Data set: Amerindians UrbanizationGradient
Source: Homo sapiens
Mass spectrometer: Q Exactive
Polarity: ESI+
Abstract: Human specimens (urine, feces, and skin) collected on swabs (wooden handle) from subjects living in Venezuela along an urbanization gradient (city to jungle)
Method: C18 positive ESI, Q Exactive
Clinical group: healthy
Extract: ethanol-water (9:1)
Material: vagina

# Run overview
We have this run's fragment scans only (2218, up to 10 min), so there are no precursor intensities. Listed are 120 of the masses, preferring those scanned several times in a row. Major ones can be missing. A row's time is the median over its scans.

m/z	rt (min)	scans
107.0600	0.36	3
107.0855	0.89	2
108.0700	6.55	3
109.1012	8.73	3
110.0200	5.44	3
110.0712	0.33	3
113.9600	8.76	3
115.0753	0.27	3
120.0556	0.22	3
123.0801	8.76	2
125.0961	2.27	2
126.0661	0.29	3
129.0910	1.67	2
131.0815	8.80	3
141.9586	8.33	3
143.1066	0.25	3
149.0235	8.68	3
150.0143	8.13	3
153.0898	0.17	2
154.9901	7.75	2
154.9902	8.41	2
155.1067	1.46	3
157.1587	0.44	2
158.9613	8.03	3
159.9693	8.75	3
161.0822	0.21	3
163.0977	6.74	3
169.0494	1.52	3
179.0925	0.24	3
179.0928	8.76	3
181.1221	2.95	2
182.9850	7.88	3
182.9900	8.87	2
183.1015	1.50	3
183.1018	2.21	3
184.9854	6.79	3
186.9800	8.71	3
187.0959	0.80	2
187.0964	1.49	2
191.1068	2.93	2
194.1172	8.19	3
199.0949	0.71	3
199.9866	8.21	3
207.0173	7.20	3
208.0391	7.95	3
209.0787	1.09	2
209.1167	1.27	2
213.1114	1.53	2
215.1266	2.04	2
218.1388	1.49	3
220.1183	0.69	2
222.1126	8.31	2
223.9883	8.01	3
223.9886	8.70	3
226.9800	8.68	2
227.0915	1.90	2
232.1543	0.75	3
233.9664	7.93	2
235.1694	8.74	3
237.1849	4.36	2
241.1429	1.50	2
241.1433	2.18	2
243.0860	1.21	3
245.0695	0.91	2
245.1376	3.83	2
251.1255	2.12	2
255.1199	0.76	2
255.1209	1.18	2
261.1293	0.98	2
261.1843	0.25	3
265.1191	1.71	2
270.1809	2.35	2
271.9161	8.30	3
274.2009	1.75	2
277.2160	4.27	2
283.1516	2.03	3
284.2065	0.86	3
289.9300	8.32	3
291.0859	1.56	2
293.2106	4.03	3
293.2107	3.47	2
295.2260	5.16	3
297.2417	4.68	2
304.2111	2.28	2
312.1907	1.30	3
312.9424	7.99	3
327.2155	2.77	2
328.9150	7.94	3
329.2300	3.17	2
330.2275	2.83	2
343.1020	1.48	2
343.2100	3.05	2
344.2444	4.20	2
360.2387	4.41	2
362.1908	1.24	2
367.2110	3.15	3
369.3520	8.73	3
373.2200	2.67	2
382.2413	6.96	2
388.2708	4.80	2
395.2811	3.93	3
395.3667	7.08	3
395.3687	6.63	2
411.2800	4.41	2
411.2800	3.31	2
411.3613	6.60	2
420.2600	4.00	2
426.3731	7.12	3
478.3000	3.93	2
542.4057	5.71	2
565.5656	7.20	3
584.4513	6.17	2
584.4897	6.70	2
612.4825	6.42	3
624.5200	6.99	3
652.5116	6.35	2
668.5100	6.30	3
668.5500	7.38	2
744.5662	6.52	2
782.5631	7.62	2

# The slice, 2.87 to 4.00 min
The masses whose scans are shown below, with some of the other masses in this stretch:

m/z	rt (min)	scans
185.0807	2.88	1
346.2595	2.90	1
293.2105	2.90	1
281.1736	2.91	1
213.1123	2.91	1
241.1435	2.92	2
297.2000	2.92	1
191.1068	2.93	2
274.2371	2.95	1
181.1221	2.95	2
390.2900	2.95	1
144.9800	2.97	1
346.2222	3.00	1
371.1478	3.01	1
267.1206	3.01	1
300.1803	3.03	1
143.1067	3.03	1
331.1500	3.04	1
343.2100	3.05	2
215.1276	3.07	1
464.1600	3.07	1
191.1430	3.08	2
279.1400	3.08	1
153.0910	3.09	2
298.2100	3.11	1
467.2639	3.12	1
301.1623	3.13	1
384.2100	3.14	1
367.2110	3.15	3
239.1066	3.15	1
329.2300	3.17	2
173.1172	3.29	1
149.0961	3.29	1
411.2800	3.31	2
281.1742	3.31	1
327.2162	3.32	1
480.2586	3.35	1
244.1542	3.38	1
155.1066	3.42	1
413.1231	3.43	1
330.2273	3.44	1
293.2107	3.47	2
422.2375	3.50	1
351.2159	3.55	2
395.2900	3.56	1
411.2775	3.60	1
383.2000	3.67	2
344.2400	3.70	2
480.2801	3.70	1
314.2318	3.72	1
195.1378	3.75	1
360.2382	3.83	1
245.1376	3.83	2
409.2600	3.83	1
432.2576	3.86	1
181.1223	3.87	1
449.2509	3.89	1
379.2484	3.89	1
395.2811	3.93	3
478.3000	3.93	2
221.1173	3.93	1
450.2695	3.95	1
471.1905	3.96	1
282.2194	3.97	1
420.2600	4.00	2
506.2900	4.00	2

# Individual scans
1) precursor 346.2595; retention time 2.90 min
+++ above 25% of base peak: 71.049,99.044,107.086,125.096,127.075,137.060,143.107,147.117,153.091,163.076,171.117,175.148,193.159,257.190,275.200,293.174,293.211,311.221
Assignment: C18H36NO5+; most likely C18H32O5 as [M+NH4]+. No structure assigned. (p = 0.88).
Peak formulas, by exact mass: 311.221 = C18H31O4+ (H2O + NH3 lost); 293.211 = C18H29O3+ (2 H2O + NH3 lost); 275.200 = C18H27O2+; 257.190 = C18H25O+; 175.148 = C13H19+; 171.117 = C13H15+; 163.076 = C10H11O2+; 153.091 = C9H13O2+; 147.117 = C11H15+; 143.107 = C8H15O2+; 137.060 = C8H9O2+; 127.075 = C7H11O2+; 107.086 = C8H11+; 99.044 = C5H7O2+; 71.049 = C4H7O+

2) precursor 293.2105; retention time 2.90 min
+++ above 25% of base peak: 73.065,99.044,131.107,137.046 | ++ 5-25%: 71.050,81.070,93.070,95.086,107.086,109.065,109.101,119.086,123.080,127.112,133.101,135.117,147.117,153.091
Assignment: C18H29O3+; most likely C18H28O3 as [M+H]+. No structure assigned. (p = 0.80).
Peak formulas, by exact mass: 153.091 = C9H13O2+ (C9H16O lost); 147.117 = C11H15+ (C7H14O3 lost); 135.117 = C10H15+ (C8H14O3 lost); 131.107 = C7H15O2+ (C11H14O lost); 127.112 = C8H15O+ (C10H14O2 lost); 119.086 = C9H11+ (C9H18O3 lost); 109.101 = C8H13+ (C10H16O3 lost); 109.065 = C7H9O+ (C11H20O2 lost); 107.086 = C8H11+ (C10H18O3 lost); 99.044 = C5H7O2+ (C13H22O lost); 95.086 = C7H11+ (C11H18O3 lost); 93.070 = C7H9+; 81.070 = C6H9+; 73.065 = C4H9O+; 71.050 = C4H7O+

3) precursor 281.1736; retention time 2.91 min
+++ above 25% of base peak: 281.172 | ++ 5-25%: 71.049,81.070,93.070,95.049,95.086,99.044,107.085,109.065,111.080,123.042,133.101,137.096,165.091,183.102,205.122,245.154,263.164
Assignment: Neutral losses: H2O to 263.164, 2 H2O to 245.154. Low-mass fragments fit 137.096 C9H13O+, 111.080 C7H11O+, 109.065 C7H9O+, 107.085 C8H11+, 99.044 C5H7O2+, 95.086 C7H11+, 95.049 C6H7O+, 93.070 C7H9+, 81.070 C6H9+, 71.049 C4H7O+.

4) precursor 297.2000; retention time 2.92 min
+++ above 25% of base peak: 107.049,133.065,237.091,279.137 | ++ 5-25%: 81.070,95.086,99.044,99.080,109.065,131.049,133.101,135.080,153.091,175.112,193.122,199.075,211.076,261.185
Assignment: Low-mass fragments fit 135.080 C9H11O+, 109.065 C7H9O+, 107.049 C7H7O+, 99.080 C6H11O+, 95.086 C7H11+, 81.070 C6H9+.

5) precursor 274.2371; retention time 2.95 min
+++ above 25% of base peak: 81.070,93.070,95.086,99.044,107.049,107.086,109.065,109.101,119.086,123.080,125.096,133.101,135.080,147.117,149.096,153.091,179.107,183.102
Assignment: Best ion formula, uncertain: C15H32NO3+. This ion alone may not settle the call. (p = 0.80).
Peak formulas, by exact mass: 149.096 = C10H13O+; 147.117 = C11H15+; 135.080 = C9H11O+; 119.086 = C9H11+; 109.101 = C8H13+; 109.065 = C7H9O+; 107.086 = C8H11+; 107.049 = C7H7O+; 99.044 = C5H7O2+; 95.086 = C7H11+; 93.070 = C7H9+; 81.070 = C6H9+

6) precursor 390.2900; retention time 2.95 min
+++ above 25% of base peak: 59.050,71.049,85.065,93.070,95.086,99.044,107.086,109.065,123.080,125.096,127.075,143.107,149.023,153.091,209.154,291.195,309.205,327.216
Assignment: Low-mass fragments fit 143.107 C8H15O2+, 109.065 C7H9O+, 107.086 C8H11+, 99.044 C5H7O2+, 95.086 C7H11+, 93.070 C7H9+, 85.065 C5H9O+, 71.049 C4H7O+, 59.050 C3H7O+.

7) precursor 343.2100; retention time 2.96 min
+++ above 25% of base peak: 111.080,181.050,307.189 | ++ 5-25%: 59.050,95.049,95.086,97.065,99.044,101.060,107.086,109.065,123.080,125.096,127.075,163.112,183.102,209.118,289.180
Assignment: C18H31O6+; most likely C18H30O6 as [M+H]+. No structure assigned. A better scan would help confirm this. (p = 0.73).
Peak formulas, by exact mass: 289.180 = C18H25O3+ (3 H2O lost); 209.118 = C12H17O3+ (C6H14O3 lost); 183.102 = C10H15O3+ (C8H16O3 lost); 181.050 = C9H9O4+; 163.112 = C11H15O+ (C7H16O5 lost); 127.075 = C7H11O2+; 111.080 = C7H11O+; 109.065 = C7H9O+; 107.086 = C8H11+; 101.060 = C5H9O2+; 99.044 = C5H7O2+; 97.065 = C6H9O+; 95.086 = C7H11+; 95.049 = C6H7O+; 59.050 = C3H7O+

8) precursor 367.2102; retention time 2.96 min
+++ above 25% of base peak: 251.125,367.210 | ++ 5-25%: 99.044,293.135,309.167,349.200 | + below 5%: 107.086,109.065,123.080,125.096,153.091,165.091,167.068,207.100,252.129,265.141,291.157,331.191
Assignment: Probably not a sample metabolite as such: magnesium adduct ion, MgC16H36O5Cl+. (p = 0.67)

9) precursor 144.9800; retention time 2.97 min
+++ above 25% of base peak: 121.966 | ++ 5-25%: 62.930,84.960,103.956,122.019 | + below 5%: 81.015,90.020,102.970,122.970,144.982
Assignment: Likely inorganic or metal-containing ion. (p = 0.80)

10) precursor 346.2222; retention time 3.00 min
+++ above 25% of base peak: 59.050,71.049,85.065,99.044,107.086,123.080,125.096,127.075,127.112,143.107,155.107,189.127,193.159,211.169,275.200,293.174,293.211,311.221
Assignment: C17H32NO6+; most likely C17H28O6 as [M+NH4]+. No structure assigned. (p = 0.85).
Peak formulas, by exact mass: 293.174 = C17H25O4+ (2 H2O + NH3 lost); 211.169 = C13H23O2+ (C4H9NO4 lost); 193.159 = C13H21O+ (C4H11NO5 lost); 189.127 = C13H17O+; 155.107 = C9H15O2+ (C8H17NO4 lost); 143.107 = C8H15O2+; 127.112 = C8H15O+; 127.075 = C7H11O2+; 107.086 = C8H11+; 99.044 = C5H7O2+; 85.065 = C5H9O+; 71.049 = C4H7O+; 59.050 = C3H7O+

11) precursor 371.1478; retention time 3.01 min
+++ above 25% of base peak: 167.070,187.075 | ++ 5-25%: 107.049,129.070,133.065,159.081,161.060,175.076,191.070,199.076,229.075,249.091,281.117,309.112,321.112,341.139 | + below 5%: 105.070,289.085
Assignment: Best ion formula, uncertain: C21H23O6+. (p = 0.88).
Peak formulas, by exact mass: 341.139 = C20H21O5+ (CH2O lost); 321.112 = C20H17O4+; 309.112 = C19H17O4+ (C2H6O2 lost); 289.085 = C19H13O3+; 281.117 = C18H17O3+ (C3H6O3 lost); 249.091 = C17H13O2+ (C4H10O4 lost); 199.076 = C13H11O2+ (C8H12O4 lost); 191.070 = C11H11O3+ (C10H12O3 lost); 187.075 = C12H11O2+ (C9H12O4 lost); 175.076 = C11H11O2+ (C10H12O4 lost); 167.070 = C9H11O3+; 161.060 = C10H9O2+; 159.081 = C11H11O+; 133.065 = C9H9O+; 129.070 = C10H9+; 107.049 = C7H7O+; 105.070 = C8H9+
Possible structures for C21H24O7 [M+H-H2O]+ (probability): Simulanol, COc1cc(C2Oc3c(OC)cc(C=CCO)cc3C2CO)cc(OC)c1O: 20%; other: 80%

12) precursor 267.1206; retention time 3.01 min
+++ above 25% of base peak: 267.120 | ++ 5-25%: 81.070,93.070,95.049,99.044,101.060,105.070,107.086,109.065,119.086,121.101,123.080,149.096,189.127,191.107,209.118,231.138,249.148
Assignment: C12H20NaO5+; most likely C12H20O5 as [M+Na]+. No structure assigned. (p = 0.86).
Peak formulas, by exact mass: 267.120 = C12H20NaO5+ (precursor); 209.118 = C12H17O3+; 191.107 = C12H15O2+; 149.096 = C10H13O+; 119.086 = C9H11+; 109.065 = C7H9O+ (C5H11NaO4 lost); 107.086 = C8H11+ (C4H9NaO5 lost); 105.070 = C8H9+; 101.060 = C5H9O2+ (C7H11NaO3 lost); 99.044 = C5H7O2+ (C7H13NaO3 lost); 95.049 = C6H7O+ (C6H13NaO4 lost); 93.070 = C7H9+ (C5H11NaO5 lost); 81.070 = C6H9+ (C6H11NaO5 lost)

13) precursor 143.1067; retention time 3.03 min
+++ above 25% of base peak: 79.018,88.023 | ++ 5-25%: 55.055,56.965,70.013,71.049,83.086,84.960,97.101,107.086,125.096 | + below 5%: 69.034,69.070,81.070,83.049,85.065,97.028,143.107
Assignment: C8H15O2+; most likely C8H14O2 as [M+H]+. No structure assigned. Much of the strong signal is not assigned to this ion.

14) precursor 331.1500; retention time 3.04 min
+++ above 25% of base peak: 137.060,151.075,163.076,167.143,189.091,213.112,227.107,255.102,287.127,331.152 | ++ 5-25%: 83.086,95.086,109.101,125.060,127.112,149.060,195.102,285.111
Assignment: Low-mass fragments fit 167.143 C11H19O+, 125.060 C7H9O2+, 109.101 C8H13+, 95.086 C7H11+, 83.086 C6H11+. Candidate ion formulas, none certain: C14H23N2O7+ 0.16.

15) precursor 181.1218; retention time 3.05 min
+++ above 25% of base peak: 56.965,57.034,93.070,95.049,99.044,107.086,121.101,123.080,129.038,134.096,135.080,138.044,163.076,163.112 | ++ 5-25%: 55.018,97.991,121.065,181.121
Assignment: Ion formula C11H17O2+; adduct and structure open. (p = 0.99).
Peak formulas, by exact mass: 181.121 = C11H17O2+ (precursor); 163.112 = C11H15O+ (H2O lost); 135.080 = C9H11O+ (C2H6O lost); 121.065 = C8H9O+ (C3H8O lost); 107.086 = C8H11+ (C3H6O2 lost); 99.044 = C5H7O2+ (C6H10 lost); 95.049 = C6H7O+ (C5H10O lost); 93.070 = C7H9+ (C4H8O2 lost); 57.034 = C3H5O+ (C8H12O lost); 55.018 = C3H3O+ (C8H14O lost)

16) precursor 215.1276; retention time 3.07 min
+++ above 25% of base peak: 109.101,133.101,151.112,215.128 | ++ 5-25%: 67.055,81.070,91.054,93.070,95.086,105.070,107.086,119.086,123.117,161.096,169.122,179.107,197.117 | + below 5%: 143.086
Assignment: Tentatively the lipid FA 11:2;O2 (C11H18O4, [M+H]+). (p = 0.60).
Peak formulas, by exact mass: 215.128 = C11H19O4+ (precursor); 197.117 = C11H17O3+ (H2O lost); 179.107 = C11H15O2+ (2 H2O lost); 169.122 = C10H17O2+ (CH2O2 lost); 161.096 = C11H13O+ (3 H2O lost); 151.112 = C10H15O+ (CH2O2 + H2O lost); 143.086 = C11H11+; 123.117 = C9H15+ (C2H4O4 lost); 119.086 = C9H11+; 109.101 = C8H13+ (C3H6O4 lost); 107.086 = C8H11+ (C3H8O4 lost); 105.070 = C8H9+; 95.086 = C7H11+ (C4H8O4 lost); 93.070 = C7H9+ (C4H10O4 lost); 91.054 = C7H7+; 81.070 = C6H9+ (C5H10O4 lost); 67.055 = C5H7+ (C6H12O4 lost)

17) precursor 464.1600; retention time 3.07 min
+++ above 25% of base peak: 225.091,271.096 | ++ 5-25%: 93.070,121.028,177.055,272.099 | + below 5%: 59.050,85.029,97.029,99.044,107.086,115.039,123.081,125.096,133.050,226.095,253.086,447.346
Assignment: Low-mass fragments fit 93.070 C7H9+. Candidate ion formulas, none certain: C28H22N3O4+ 0.25.

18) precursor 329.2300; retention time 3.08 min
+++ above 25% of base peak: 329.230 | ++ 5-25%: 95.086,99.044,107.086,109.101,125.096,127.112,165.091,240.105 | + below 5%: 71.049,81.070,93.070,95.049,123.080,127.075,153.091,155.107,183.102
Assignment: Best ion formula, uncertain: C16H34NaO5+. This ion alone may not settle the call. (p = 0.83).
Peak formulas, by exact mass: 329.230 = C16H34NaO5+ (precursor); 155.107 = C9H15O2+; 153.091 = C9H13O2+; 127.112 = C8H15O+; 127.075 = C7H11O2+; 109.101 = C8H13+; 107.086 = C8H11+; 99.044 = C5H7O2+; 95.086 = C7H11+; 95.049 = C6H7O+; 93.070 = C7H9+; 81.070 = C6H9+; 71.049 = C4H7O+

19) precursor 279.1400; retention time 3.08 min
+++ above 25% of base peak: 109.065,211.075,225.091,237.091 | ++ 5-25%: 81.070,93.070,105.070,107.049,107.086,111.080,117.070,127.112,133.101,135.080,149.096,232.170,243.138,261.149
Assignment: Low-mass fragments fit 149.096 C10H13O+, 135.080 C9H11O+, 127.112 C8H15O+, 117.070 C9H9+, 111.080 C7H11O+, 109.065 C7H9O+, 107.086 C8H11+, 107.049 C7H7O+, 105.070 C8H9+, 93.070 C7H9+, 81.070 C6H9+.

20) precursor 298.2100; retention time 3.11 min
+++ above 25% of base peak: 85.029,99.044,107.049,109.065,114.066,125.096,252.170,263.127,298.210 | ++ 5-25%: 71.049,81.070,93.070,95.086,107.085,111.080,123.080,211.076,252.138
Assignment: Low-mass fragments fit 95.086 C7H11+, 93.070 C7H9+, 85.029 C4H5O2+, 81.070 C6H9+, 71.049 C4H7O+.

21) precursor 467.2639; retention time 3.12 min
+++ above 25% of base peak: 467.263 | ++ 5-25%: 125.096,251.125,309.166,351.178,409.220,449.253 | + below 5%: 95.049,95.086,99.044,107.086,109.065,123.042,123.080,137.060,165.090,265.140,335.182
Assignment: Best ion formula, uncertain: C23H40NaO8+. A better scan would help confirm this. (p = 0.73).
Peak formulas, by exact mass: 467.263 = C23H40NaO8+ (precursor); 449.253 = C23H38NaO7+ (H2O lost); 409.220 = C20H34NaO7+ (C3H6O lost); 351.178 = C17H28NaO6+ (C6H12O2 lost); 335.182 = C17H28NaO5+ (C6H12O3 lost); 265.140 = C13H22NaO4+; 251.125 = C12H20NaO4+; 165.090 = C10H13O2+; 137.060 = C8H9O2+; 123.042 = C5H8NaO2+; 109.065 = C7H9O+; 107.086 = C8H11+; 99.044 = C5H7O2+; 95.086 = C7H11+; 95.049 = C6H7O+

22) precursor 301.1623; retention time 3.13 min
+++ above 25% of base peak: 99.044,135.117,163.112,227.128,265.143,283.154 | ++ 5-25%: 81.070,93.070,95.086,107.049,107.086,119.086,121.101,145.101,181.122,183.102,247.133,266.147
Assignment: Low-mass fragments fit 163.112 C11H15O+, 145.101 C11H13+, 135.117 C10H15+, 119.086 C9H11+, 107.086 C8H11+, 107.049 C7H7O+, 99.044 C5H7O2+, 95.086 C7H11+, 93.070 C7H9+, 81.070 C6H9+.

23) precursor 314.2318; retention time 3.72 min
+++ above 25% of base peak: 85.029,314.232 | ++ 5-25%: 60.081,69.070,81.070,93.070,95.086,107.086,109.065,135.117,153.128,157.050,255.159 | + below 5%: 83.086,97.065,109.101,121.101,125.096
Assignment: Lipid: CAR 10:1 (C17H31NO4, [M+H]+).
Peak formulas, by exact mass: 314.232 = C17H32NO4+ (precursor); 255.159 = C14H23O4+ (C3H9N lost); 157.050 = C7H9O4+ (C10H23N lost); 153.128 = C10H17O+ (C7H15NO3 lost); 135.117 = C10H15+ (C7H17NO4 lost); 109.101 = C8H13+; 109.065 = C7H9O+; 107.086 = C8H11+; 95.086 = C7H11+; 93.070 = C7H9+; 85.029 = C4H5O2+; 81.070 = C6H9+; 69.070 = C5H9+; 60.081 = C3H10N+

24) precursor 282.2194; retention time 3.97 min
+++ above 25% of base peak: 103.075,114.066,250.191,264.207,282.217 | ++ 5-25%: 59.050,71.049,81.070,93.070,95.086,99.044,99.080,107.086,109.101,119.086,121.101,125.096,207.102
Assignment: Low-mass fragments fit 119.086 C9H11+, 114.066 C4H8N3O+, 109.101 C8H13+, 107.086 C8H11+, 103.075 C5H11O2+, 99.080 C6H11O+, 99.044 C5H7O2+, 95.086 C7H11+, 93.070 C7H9+, 81.070 C6H9+, 71.049 C4H7O+, 59.050 C3H7O+.

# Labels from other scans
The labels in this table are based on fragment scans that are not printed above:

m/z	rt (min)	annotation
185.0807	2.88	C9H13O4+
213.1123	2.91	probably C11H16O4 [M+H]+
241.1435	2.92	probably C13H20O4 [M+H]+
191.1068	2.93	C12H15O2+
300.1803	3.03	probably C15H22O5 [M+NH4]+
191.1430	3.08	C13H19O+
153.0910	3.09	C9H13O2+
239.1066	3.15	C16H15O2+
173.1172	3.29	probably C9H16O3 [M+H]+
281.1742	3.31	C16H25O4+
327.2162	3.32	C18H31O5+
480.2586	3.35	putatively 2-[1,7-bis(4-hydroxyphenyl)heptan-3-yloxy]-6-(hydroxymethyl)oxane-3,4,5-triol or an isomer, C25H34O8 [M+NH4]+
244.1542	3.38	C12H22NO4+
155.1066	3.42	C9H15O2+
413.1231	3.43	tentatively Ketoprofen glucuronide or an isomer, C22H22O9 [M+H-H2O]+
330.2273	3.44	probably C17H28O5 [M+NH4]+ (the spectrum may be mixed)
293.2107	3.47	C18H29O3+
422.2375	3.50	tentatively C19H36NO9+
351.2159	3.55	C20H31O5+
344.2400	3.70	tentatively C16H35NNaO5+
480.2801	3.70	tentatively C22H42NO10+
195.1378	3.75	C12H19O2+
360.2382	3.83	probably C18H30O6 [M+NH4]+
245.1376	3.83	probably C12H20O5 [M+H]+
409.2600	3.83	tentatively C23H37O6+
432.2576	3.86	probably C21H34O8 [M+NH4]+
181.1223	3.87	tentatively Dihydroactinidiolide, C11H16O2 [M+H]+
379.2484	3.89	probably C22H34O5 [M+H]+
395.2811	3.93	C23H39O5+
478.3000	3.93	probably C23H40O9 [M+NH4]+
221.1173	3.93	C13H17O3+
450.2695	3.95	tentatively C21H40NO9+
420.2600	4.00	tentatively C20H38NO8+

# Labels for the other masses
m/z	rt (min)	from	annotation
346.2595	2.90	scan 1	probably C18H32O5 [M+NH4]+
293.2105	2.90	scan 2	probably C18H28O3 [M+H]+
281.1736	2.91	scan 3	unassigned
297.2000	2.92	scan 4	unassigned
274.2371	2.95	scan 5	tentatively C15H32NO3+
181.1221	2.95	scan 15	C11H17O2+
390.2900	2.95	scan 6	unassigned
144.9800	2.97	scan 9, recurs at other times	probably an inorganic or metal-containing ion (perhaps background, or a peak's tail)
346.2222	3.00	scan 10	probably C17H28O6 [M+NH4]+
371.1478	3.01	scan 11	tentatively C21H23O6+
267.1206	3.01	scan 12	probably C12H20O5 [M+Na]+
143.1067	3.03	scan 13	probably C8H14O2 [M+H]+ (the spectrum may be mixed)
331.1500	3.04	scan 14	unassigned
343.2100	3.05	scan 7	probably C18H30O6 [M+H]+
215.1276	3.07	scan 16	tentatively FA 11:2;O2, C11H18O4 [M+H]+
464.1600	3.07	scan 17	unassigned
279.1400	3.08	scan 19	unassigned
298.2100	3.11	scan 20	unassigned
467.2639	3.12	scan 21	tentatively C23H40NaO8+
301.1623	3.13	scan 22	unassigned
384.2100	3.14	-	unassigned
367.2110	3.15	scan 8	probably a magnesium adduct ion
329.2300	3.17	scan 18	tentatively C16H34NaO5+
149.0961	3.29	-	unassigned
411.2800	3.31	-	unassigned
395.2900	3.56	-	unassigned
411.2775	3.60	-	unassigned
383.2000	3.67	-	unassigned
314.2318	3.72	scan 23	CAR 10:1, C17H31NO4 [M+H]+
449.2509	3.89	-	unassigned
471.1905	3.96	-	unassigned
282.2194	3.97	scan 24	unassigned
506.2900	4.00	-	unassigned